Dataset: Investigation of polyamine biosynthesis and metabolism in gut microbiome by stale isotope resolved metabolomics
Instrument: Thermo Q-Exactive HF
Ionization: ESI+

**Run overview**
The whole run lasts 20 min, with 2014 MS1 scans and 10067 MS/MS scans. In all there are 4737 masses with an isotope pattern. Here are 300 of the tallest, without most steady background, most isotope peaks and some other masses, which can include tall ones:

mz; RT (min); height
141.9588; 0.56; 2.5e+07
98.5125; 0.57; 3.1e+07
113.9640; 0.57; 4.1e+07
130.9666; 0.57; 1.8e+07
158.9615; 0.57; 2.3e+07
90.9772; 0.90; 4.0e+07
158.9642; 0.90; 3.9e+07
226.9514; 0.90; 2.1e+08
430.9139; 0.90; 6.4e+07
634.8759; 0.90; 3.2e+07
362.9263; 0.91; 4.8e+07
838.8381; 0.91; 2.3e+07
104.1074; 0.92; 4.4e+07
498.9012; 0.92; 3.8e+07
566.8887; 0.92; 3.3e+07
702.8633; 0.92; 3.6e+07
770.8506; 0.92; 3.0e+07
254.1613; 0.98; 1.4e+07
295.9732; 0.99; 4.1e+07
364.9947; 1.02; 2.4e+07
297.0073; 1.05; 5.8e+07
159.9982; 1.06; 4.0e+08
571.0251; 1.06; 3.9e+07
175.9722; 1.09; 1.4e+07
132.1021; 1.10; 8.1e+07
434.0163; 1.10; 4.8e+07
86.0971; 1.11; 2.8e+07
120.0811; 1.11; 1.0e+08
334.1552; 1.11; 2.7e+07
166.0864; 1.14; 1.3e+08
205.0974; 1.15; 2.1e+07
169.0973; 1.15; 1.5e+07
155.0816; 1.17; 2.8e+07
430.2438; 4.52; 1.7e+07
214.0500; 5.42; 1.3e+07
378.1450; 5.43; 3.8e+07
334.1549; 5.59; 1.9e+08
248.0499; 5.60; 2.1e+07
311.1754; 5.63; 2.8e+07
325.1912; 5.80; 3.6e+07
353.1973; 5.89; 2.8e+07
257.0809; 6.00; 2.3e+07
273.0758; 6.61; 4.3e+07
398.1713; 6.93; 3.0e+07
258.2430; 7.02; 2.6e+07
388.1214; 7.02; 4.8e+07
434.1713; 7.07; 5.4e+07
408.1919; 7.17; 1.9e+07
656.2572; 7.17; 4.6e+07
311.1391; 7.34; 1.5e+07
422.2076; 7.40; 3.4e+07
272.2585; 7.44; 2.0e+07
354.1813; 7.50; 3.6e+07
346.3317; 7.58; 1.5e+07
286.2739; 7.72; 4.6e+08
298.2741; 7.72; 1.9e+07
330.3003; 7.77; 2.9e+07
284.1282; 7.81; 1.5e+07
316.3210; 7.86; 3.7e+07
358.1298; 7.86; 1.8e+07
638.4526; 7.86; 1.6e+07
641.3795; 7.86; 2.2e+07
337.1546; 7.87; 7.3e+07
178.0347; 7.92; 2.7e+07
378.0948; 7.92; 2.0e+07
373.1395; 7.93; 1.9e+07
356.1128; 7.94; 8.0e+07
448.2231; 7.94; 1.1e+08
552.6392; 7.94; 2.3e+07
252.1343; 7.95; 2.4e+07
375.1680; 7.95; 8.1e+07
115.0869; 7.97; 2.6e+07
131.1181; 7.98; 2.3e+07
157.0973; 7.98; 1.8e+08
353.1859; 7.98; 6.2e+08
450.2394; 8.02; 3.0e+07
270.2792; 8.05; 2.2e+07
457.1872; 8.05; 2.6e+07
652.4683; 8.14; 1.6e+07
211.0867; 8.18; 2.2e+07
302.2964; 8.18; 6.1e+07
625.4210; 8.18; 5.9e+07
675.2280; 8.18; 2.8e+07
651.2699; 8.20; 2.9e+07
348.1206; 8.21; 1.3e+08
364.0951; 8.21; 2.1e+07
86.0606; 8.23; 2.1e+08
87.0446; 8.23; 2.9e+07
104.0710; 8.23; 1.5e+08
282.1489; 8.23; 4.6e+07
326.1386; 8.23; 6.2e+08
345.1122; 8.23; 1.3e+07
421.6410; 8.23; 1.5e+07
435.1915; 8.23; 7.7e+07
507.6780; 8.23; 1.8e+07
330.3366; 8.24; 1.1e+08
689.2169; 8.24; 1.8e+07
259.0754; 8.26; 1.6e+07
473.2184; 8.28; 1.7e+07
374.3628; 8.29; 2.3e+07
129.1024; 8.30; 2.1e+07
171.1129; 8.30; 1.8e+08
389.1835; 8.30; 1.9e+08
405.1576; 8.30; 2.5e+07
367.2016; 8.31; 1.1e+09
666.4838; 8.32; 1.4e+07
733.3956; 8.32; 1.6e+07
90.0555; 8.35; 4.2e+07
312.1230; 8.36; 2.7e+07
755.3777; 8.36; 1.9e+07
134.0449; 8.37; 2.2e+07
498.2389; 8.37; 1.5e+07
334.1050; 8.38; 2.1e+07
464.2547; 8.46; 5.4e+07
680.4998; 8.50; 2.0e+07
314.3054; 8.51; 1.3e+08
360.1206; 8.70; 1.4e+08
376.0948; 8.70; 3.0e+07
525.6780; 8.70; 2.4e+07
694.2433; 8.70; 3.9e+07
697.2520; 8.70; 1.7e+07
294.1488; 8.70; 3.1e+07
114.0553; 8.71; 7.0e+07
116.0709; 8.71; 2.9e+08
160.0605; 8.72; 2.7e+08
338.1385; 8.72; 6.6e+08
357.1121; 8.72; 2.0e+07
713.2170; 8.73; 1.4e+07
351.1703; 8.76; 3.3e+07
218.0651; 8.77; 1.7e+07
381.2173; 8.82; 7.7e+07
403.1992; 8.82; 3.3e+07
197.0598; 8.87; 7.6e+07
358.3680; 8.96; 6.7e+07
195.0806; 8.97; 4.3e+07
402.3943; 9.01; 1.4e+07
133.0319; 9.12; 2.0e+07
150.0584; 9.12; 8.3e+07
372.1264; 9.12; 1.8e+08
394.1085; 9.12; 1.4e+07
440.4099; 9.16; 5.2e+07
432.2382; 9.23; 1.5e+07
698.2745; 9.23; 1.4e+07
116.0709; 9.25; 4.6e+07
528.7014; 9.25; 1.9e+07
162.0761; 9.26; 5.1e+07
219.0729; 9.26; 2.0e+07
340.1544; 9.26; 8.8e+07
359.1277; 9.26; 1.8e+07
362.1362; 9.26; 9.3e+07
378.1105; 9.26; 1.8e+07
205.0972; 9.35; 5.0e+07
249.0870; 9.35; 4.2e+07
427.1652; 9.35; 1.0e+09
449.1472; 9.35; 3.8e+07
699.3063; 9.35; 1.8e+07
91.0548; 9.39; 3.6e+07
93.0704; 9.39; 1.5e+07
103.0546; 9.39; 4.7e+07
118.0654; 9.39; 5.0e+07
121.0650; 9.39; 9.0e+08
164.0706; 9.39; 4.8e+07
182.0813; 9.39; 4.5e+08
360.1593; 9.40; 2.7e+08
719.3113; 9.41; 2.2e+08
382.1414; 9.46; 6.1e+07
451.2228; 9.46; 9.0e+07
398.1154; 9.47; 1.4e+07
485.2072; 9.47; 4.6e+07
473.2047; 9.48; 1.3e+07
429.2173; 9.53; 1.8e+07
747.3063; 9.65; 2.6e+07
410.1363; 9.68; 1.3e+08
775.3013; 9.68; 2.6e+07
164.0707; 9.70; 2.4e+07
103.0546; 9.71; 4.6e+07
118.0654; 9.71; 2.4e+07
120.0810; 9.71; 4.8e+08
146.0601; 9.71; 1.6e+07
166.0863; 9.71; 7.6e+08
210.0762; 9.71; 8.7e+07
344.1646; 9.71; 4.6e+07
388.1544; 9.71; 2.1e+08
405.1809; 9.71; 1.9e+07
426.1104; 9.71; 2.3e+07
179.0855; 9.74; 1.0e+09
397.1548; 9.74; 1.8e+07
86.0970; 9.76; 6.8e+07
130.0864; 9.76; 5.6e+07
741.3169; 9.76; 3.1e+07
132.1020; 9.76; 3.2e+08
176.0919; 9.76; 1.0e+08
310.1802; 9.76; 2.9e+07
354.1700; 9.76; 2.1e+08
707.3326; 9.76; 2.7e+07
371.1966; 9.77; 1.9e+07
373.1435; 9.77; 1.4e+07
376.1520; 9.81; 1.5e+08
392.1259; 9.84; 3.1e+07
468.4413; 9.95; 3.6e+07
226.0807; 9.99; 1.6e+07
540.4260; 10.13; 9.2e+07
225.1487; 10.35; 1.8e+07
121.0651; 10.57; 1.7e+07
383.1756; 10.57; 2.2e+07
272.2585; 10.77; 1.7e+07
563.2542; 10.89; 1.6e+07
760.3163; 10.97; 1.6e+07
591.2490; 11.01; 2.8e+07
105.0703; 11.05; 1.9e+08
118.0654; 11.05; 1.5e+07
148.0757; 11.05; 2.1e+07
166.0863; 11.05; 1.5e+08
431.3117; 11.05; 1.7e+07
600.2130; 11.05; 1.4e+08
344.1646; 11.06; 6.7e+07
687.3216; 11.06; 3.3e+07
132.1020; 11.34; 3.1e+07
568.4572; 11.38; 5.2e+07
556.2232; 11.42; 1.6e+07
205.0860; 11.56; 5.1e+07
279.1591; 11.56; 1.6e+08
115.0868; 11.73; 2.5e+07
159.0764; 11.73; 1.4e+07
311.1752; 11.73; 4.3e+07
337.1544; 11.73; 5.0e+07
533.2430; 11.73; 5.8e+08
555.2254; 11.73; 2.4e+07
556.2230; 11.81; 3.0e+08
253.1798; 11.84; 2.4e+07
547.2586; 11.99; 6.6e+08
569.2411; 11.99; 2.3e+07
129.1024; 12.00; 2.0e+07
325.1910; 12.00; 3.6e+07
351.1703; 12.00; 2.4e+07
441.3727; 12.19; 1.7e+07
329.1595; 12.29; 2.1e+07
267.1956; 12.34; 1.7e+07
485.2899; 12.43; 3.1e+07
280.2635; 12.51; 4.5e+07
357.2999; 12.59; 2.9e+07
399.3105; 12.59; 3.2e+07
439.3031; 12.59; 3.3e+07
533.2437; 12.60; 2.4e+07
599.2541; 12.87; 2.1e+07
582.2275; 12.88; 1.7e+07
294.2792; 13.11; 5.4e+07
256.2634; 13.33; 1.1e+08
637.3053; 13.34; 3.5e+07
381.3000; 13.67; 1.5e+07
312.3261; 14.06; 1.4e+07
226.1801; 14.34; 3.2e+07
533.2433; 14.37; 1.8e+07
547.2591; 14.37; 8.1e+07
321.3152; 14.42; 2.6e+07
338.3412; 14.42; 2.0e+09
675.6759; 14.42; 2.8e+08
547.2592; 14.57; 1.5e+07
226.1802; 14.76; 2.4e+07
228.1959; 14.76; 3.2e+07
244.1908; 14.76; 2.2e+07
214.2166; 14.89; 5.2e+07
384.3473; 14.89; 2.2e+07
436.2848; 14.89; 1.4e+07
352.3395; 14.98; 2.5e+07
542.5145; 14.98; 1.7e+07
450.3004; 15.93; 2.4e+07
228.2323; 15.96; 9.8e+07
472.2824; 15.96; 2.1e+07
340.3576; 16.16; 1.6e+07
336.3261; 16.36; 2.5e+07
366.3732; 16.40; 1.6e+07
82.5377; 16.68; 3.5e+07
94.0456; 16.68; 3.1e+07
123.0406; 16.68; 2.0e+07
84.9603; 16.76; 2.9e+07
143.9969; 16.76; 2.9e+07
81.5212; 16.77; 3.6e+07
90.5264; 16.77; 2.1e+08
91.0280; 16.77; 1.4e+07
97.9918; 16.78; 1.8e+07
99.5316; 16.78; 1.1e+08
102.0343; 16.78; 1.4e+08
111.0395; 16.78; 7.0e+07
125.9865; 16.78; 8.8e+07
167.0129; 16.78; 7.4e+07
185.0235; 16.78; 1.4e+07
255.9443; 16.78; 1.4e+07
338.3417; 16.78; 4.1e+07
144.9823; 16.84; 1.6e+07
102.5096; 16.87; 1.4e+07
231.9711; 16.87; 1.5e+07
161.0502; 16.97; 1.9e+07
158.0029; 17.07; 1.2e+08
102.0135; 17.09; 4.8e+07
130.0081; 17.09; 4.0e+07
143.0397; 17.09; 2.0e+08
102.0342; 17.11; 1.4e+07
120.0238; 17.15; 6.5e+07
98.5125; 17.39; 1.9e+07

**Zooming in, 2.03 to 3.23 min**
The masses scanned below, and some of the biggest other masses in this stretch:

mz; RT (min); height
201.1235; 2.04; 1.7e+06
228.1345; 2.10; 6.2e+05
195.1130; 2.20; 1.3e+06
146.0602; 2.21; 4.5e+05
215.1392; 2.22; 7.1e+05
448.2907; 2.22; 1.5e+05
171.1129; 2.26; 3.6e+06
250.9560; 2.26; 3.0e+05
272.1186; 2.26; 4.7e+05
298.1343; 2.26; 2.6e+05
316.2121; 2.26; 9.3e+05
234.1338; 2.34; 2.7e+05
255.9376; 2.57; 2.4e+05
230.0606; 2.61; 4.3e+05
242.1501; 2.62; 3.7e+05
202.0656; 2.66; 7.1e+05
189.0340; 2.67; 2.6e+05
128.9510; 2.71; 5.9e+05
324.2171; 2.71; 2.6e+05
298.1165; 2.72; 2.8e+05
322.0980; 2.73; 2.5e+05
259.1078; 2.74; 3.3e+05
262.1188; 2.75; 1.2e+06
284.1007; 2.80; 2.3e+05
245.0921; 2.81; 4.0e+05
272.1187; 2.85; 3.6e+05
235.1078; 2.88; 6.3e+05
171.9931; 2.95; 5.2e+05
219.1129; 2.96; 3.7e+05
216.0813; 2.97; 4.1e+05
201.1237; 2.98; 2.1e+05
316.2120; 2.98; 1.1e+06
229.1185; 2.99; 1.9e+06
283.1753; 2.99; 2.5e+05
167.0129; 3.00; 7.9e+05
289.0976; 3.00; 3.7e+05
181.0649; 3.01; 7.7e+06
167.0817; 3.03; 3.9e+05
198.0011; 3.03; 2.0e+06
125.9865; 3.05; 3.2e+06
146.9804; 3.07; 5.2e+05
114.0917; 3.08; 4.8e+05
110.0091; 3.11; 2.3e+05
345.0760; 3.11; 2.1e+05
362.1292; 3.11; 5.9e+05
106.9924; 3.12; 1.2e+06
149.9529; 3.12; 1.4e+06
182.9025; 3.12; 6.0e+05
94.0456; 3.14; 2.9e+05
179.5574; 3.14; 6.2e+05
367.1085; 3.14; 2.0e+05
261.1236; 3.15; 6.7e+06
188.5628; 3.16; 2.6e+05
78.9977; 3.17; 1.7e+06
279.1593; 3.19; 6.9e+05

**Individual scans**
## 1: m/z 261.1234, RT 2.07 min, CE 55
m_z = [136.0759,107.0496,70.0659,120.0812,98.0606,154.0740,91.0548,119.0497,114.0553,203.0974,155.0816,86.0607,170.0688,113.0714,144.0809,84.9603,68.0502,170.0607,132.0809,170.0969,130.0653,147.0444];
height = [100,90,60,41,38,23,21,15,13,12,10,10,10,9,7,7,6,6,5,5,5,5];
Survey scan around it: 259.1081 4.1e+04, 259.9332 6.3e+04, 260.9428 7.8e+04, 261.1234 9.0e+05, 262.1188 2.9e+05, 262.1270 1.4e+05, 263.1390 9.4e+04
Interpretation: C14H16N2O3, [M+H]+: cyclo(tyrosyl-prolyl) or an isomer (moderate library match). O=C1C(Cc2ccc(O)cc2)N=C(O)C2CCCN12. Compound class: Organic acids and derivatives > Carboxylic acids and derivatives.
Annotated peaks:
155.0816 C7H11N2O2+
154.0740 C7H10N2O2+•
147.0444 C9H7O2+
136.0759 C8H10NO+
119.0497 C8H7O+
113.0714 C5H9N2O+
107.0496 C7H7O+
98.0606 C5H8NO+
70.0659 C4H8N+

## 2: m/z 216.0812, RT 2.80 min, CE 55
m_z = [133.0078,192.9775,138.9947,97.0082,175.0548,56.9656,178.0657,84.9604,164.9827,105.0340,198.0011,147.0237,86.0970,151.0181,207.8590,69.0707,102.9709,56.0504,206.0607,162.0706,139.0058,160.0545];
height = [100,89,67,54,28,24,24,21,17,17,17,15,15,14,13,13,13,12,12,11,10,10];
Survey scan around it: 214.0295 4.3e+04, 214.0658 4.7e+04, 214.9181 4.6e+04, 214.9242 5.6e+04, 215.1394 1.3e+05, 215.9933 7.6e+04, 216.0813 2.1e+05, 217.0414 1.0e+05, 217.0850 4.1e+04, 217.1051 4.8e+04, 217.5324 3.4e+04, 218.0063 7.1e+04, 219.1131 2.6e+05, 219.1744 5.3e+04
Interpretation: Probably not a sample metabolite as such: calcium adduct ion, CaC10H14N3+.

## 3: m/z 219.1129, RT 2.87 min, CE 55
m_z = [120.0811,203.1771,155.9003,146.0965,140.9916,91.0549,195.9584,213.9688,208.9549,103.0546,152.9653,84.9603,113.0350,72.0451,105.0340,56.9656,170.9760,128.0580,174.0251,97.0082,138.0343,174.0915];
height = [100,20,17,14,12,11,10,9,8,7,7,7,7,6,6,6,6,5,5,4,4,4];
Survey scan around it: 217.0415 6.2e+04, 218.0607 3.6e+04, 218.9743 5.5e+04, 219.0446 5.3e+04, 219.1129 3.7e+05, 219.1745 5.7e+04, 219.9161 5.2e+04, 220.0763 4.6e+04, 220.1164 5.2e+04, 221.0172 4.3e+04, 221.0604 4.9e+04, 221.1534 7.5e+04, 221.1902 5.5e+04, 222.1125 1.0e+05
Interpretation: Likely formula C12H14N2O2 ([M+H]+, ion C12H15N2O2+). This scan alone may not settle the call.
Annotated peaks:
146.0965 C10H12N+ (C2H3NO2 lost)
120.0811 C8H10N+ (C4H5NO2 lost)
113.0350 C4H5N2O2+
105.0340 C7H5O+
103.0546 C8H7+
91.0549 C7H7+
72.0451 C3H6NO+
Possible structures for C12H14N2O2 [M+H]+ (probability):
Cyclo(L-Phe-Ala), CC1NC(=O)C(Cc2ccccc2)NC1=O 24%
something else 76%

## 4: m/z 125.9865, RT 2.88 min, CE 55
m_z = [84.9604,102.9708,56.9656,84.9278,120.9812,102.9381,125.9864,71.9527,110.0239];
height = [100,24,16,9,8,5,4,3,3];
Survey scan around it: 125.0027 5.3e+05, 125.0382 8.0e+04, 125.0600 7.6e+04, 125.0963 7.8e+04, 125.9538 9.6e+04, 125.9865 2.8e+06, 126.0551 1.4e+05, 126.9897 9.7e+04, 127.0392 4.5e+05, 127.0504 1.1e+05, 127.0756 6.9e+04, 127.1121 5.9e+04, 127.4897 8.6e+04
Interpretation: Probably not a sample metabolite as such: calcium adduct ion, CaC3H4NO2+.

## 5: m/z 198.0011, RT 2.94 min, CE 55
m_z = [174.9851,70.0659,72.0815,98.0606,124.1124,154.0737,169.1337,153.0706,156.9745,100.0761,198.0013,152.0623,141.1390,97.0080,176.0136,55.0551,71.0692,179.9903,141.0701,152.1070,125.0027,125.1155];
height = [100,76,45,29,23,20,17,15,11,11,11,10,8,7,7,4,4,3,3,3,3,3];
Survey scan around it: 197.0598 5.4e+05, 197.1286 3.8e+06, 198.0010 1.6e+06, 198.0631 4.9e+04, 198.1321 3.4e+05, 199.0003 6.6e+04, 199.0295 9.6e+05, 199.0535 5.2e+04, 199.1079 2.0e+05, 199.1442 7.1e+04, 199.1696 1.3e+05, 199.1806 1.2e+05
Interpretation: Unknown.

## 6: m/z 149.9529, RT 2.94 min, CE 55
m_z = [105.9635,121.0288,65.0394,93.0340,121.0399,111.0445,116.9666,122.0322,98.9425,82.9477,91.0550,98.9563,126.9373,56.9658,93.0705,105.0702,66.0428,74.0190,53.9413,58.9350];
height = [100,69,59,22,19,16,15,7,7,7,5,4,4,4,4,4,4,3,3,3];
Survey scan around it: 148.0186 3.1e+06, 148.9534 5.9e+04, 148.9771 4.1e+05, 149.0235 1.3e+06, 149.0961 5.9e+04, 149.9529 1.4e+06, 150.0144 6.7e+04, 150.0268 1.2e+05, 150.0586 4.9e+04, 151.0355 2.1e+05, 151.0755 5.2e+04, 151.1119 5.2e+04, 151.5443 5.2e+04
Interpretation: Precursor loses CO2 to 105.9635.

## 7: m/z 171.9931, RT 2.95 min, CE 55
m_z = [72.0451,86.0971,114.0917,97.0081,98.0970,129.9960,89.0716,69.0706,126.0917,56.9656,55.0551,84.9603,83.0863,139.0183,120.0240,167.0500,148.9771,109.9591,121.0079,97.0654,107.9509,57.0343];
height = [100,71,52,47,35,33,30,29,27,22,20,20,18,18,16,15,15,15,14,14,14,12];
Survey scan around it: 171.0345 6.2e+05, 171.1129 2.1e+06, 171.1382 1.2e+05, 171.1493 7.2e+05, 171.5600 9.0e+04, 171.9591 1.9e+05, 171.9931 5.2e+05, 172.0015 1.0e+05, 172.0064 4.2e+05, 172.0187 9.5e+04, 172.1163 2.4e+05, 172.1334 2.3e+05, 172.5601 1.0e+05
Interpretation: Unassigned. The spectrum may be mixed.

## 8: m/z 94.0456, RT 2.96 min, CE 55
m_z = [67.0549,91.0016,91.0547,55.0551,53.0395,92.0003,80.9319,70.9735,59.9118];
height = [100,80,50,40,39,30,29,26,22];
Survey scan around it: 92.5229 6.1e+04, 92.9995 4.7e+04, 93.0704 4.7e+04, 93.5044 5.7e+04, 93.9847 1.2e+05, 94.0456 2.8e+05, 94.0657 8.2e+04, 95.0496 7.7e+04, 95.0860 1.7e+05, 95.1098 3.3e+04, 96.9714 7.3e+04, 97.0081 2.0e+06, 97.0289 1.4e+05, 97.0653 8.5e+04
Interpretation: Unknown.

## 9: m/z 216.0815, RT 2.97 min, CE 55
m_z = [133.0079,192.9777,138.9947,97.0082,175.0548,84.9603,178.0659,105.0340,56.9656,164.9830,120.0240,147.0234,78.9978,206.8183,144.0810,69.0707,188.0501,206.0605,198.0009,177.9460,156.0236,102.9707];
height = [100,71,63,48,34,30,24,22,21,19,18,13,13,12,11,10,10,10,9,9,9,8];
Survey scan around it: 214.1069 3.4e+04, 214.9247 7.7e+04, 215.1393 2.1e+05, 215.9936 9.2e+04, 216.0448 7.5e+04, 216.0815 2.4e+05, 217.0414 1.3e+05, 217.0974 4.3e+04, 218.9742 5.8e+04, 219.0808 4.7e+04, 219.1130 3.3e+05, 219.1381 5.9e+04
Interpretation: Probably not a sample metabolite as such: calcium adduct ion, CaC10H14N3+.

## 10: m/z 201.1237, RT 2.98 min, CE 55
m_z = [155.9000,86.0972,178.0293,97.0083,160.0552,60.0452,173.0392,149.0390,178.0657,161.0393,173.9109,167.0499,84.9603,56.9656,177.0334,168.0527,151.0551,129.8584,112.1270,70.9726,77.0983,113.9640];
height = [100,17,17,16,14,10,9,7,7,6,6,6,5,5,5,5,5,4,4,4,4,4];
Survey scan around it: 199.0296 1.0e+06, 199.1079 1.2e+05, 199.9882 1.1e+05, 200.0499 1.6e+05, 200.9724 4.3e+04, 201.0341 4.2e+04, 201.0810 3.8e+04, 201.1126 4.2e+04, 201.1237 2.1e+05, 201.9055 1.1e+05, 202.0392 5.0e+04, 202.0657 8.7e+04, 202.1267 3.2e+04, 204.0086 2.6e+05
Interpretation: Ion formula probably C9H17N2O3+. This scan alone may not settle the call. Much of the strong signal is not assigned to this ion. The spectrum may be mixed.

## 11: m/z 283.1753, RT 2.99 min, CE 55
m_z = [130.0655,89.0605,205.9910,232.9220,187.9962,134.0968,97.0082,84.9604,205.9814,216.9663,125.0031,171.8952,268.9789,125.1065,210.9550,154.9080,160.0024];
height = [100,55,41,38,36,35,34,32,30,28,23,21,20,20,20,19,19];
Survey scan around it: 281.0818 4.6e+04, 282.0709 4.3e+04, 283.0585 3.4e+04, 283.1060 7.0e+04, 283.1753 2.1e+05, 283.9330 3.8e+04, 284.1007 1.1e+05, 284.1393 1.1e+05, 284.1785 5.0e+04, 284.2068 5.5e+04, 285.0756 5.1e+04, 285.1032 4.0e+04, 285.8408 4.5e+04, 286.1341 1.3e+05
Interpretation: Ion formula probably C12H27O7+. Much of the strong signal is not assigned to this ion.

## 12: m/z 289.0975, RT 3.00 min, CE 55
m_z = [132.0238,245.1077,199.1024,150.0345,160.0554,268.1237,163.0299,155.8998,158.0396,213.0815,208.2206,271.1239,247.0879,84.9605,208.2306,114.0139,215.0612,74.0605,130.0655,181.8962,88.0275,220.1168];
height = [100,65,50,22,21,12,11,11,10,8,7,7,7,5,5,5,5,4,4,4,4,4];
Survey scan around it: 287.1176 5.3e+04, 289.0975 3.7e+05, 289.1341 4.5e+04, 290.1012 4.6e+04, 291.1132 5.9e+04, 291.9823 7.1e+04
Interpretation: Precursor loses CO2 to 245.1077, C5H7NO3 to 160.0554.

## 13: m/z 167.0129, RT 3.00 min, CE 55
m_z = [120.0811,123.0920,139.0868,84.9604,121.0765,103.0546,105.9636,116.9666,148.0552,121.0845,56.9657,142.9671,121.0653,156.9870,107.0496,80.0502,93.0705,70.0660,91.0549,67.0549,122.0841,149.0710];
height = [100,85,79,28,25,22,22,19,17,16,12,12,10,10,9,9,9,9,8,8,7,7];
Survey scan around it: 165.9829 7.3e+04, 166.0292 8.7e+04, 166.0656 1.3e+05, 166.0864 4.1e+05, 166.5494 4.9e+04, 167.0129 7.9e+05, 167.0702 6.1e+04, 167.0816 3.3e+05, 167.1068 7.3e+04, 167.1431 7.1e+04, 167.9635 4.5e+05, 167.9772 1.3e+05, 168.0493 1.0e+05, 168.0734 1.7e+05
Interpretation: Not annotated.

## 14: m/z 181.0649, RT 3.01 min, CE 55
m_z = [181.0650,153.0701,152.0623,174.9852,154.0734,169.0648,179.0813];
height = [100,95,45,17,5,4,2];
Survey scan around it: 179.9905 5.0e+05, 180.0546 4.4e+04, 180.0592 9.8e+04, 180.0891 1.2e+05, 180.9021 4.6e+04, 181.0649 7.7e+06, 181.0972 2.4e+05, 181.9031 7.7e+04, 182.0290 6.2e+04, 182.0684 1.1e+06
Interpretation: Likely formula C13H8O ([M+H]+, ion C13H9O+).
Annotated peaks:
153.0701 C12H9+ (CO lost)
152.0623 C12H8+•
Possible structures for C13H8O [M+H]+ (probability):
Fluorenone, O=C1c2ccccc2-c2ccccc21 43%
Phenalen-1-one, O=C1C=Cc2cccc3cccc1c23 6%
something else 51%

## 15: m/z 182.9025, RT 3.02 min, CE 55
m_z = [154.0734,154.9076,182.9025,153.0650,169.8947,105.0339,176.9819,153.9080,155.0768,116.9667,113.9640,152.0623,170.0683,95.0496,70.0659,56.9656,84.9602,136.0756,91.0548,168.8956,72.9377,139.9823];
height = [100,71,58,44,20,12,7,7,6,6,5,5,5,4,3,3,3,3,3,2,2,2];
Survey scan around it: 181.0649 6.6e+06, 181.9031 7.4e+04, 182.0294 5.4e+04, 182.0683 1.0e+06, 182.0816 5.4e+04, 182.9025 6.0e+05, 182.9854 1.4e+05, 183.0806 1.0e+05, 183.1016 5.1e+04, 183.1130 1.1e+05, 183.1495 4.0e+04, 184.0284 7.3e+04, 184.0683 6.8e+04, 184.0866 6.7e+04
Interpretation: Reads as inorganic or metal-containing ion.

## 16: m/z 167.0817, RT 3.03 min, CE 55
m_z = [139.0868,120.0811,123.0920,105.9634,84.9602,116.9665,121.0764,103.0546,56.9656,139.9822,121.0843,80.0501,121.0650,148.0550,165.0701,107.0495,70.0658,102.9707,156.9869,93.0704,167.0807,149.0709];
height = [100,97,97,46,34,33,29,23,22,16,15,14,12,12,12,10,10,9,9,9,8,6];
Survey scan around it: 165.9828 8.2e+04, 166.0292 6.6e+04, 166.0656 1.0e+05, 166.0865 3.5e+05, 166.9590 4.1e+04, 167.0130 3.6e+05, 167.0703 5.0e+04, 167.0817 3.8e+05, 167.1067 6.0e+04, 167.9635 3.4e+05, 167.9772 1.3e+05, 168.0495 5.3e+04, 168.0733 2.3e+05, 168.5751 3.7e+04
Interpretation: Likely formula C8H10N2O2 ([M+H]+, ion C8H11N2O2+). The spectrum may be mixed.

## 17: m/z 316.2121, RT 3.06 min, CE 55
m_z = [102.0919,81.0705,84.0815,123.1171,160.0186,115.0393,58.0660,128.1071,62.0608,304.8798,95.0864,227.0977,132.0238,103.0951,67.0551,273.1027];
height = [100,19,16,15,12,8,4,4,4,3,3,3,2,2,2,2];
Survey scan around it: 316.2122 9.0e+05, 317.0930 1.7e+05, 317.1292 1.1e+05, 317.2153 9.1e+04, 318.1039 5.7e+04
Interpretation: Likely formula C16H29NO5 ([M+H]+, ion C16H30NO5+).
Annotated peaks:
123.1171 C9H15+
115.0393 C5H7O3+
102.0919 C5H12NO+
84.0815 C5H10N+
81.0705 C6H9+

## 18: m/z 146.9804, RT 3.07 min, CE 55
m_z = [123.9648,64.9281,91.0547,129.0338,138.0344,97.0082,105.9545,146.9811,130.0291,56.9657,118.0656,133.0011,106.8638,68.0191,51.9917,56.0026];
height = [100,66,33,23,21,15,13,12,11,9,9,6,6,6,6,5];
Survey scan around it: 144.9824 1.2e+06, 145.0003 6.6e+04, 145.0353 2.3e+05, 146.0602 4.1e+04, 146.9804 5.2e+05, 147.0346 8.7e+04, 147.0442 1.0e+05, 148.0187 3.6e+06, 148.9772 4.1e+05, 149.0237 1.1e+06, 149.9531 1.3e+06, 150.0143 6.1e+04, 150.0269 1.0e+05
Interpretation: Reads as inorganic or metal-containing ion.

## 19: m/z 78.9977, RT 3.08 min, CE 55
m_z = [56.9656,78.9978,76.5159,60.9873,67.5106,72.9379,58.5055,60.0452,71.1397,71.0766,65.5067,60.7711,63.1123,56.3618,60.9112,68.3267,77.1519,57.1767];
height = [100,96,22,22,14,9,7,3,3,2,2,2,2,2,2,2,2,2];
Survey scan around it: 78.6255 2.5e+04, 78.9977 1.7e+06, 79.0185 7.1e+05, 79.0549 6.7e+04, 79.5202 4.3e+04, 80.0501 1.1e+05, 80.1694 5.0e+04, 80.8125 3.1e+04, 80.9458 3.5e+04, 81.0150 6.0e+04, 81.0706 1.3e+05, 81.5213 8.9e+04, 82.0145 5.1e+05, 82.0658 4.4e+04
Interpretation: Reads as inorganic or metal-containing ion.

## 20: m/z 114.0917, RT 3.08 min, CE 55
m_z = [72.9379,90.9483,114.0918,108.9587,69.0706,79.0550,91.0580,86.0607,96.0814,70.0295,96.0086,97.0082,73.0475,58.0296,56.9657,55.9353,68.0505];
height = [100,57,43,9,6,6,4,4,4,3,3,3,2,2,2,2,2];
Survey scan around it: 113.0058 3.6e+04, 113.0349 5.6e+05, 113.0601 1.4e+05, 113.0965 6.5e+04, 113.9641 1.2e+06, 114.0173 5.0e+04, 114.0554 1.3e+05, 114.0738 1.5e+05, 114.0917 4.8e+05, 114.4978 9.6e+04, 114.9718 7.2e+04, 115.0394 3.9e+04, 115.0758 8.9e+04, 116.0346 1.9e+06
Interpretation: Ion formula probably C6H12NO+. Much of the strong signal is not assigned to this ion. The spectrum may be mixed.

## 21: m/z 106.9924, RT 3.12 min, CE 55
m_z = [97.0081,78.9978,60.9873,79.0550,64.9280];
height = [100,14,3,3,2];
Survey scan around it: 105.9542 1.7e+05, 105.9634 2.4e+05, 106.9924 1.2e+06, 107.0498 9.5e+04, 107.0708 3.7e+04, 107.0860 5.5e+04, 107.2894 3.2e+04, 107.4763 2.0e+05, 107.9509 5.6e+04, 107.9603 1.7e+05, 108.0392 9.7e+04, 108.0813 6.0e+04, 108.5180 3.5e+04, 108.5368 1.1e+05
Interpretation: Probably not a sample metabolite as such: aluminium adduct ion, AlCH4O4+.

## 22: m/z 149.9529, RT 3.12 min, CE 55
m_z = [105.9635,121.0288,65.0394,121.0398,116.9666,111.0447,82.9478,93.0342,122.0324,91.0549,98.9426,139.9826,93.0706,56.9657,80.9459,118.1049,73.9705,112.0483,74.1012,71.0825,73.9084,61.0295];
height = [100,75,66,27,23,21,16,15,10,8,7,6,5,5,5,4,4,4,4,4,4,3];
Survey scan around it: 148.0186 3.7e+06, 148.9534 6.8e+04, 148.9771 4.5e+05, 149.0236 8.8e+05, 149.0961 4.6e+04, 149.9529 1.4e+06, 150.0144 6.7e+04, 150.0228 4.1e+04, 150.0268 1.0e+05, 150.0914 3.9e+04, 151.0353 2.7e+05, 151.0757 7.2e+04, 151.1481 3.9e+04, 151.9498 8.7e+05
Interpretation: Precursor loses CO2 to 105.9635.

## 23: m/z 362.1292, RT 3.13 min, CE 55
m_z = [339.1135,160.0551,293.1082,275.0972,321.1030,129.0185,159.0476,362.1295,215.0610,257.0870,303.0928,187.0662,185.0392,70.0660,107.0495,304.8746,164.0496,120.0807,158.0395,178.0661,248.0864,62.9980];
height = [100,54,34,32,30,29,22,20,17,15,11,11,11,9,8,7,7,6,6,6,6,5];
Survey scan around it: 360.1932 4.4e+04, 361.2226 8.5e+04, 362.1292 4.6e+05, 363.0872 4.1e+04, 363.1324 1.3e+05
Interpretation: Low-mass fragments fit 107.0495 C7H7O+, 70.0660 C4H8N+.

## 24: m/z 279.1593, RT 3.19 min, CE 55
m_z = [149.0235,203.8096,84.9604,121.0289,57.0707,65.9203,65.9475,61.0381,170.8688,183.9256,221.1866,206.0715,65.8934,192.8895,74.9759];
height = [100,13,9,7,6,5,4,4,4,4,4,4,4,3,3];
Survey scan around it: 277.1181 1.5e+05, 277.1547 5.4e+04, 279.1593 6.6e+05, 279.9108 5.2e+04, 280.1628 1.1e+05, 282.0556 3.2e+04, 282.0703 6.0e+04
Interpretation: Likely formula C16H22O4 ([M+H]+, ion C16H23O4+). Likely class: Benzene and substituted derivatives.
Annotated peaks:
149.0235 C8H5O3+
121.0289 C7H5O2+
57.0707 C4H9+
Possible structures for C16H22O4 [M+H]+ (probability):
Dibutyl phthalate, CCCCOC(=O)c1ccccc1C(=O)OCCCC 39%
O=C1CCC2(CC1)OOC1(O2)C2CC3CC(C2)CC1C3 22%
Diisobutyl phthalate, CC(C)COC(=O)c1ccccc1C(=O)OCC(C)C 10%
Octyl hydrogen phthalate, CCCCCCCCOC(=O)c1ccccc1C(=O)O 5%
something else 24%

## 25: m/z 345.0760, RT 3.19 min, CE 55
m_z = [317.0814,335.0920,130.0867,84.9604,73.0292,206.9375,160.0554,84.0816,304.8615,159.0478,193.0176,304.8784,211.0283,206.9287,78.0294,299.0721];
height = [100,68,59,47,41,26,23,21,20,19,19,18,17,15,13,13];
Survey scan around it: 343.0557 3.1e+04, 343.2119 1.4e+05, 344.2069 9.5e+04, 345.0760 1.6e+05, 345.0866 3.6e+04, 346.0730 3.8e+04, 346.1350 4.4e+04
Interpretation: Precursor loses CO to 317.0814, CH2O2 to 299.0721. Low-mass fragments fit 130.0867 C6H12NO2+, 84.0816 C5H10N+, 73.0292 C3H5O2+. Commonly read as 84.0816 (lysine or pipecolate immonium), though other structures fit.

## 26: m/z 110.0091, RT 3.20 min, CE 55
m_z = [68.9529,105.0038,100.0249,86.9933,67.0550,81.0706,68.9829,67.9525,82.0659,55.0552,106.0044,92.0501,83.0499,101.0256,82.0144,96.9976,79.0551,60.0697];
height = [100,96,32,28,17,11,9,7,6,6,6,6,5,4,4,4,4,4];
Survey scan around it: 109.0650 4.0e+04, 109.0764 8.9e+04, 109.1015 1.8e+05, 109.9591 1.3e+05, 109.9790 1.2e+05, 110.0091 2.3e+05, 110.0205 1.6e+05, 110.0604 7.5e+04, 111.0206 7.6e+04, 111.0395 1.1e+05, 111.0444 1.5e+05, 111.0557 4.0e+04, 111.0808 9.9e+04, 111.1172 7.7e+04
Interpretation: Unknown. The spectrum may be mixed.

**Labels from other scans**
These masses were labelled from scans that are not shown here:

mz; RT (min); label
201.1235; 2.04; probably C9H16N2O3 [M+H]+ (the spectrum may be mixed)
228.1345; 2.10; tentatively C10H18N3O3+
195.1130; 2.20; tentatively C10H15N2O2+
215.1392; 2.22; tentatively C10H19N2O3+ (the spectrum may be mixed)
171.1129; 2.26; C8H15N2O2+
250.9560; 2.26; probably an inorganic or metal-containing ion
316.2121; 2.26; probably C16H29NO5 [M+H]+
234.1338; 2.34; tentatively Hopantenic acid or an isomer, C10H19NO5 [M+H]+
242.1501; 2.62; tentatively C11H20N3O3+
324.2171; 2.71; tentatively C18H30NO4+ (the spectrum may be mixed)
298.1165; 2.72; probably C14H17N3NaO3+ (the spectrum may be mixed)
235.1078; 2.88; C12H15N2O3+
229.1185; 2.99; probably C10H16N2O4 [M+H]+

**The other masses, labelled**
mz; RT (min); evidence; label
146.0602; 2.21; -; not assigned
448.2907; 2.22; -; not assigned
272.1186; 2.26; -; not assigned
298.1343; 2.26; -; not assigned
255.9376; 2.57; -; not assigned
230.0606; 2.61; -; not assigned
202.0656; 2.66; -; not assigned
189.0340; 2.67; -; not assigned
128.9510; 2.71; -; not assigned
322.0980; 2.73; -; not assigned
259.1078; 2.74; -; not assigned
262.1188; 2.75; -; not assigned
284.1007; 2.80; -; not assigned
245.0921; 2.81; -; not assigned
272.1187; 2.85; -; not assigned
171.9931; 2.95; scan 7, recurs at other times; not assigned (perhaps background, or a peak's tail)
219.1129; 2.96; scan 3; probably C12H14N2O2 [M+H]+
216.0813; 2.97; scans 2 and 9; probably a calcium adduct ion
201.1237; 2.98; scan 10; tentatively C9H17N2O3+ (the spectrum may be mixed)
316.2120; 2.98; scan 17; probably C16H29NO5 [M+H]+
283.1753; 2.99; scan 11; tentatively C12H27O7+ (the spectrum may be mixed)
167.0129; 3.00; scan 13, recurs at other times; not assigned (perhaps background, or a peak's tail)
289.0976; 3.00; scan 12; not assigned
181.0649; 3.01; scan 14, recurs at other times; probably C13H8O [M+H]+ (perhaps background, or a peak's tail)
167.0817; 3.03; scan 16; probably C8H10N2O2 [M+H]+ (the spectrum may be mixed)
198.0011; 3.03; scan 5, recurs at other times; not assigned (perhaps background, or a peak's tail)
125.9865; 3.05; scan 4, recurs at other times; probably a calcium adduct ion (perhaps background, or a peak's tail)
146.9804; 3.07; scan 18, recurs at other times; probably an inorganic or metal-containing ion (perhaps background, or a peak's tail)
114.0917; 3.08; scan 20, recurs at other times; tentatively C6H12NO+ (the spectrum may be mixed) (perhaps background, or a peak's tail)
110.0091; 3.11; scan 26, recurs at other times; not assigned (perhaps background, or a peak's tail)
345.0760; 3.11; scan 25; not assigned
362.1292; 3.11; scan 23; not assigned
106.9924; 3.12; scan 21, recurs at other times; probably an aluminium adduct ion (perhaps background, or a peak's tail)
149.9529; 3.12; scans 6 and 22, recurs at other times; not assigned (perhaps background, or a peak's tail)
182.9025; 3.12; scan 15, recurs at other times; probably an inorganic or metal-containing ion (perhaps background, or a peak's tail)
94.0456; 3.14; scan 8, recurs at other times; not assigned (perhaps background, or a peak's tail)
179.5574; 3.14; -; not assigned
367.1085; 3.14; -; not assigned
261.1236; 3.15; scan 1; tentatively cyclo(tyrosyl-prolyl) or an isomer, C14H16N2O3 [M+H]+
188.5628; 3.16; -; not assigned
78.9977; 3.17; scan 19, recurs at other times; probably an inorganic or metal-containing ion (perhaps background, or a peak's tail)
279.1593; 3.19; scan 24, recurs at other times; probably C16H22O4 [M+H]+ (perhaps background, or a peak's tail)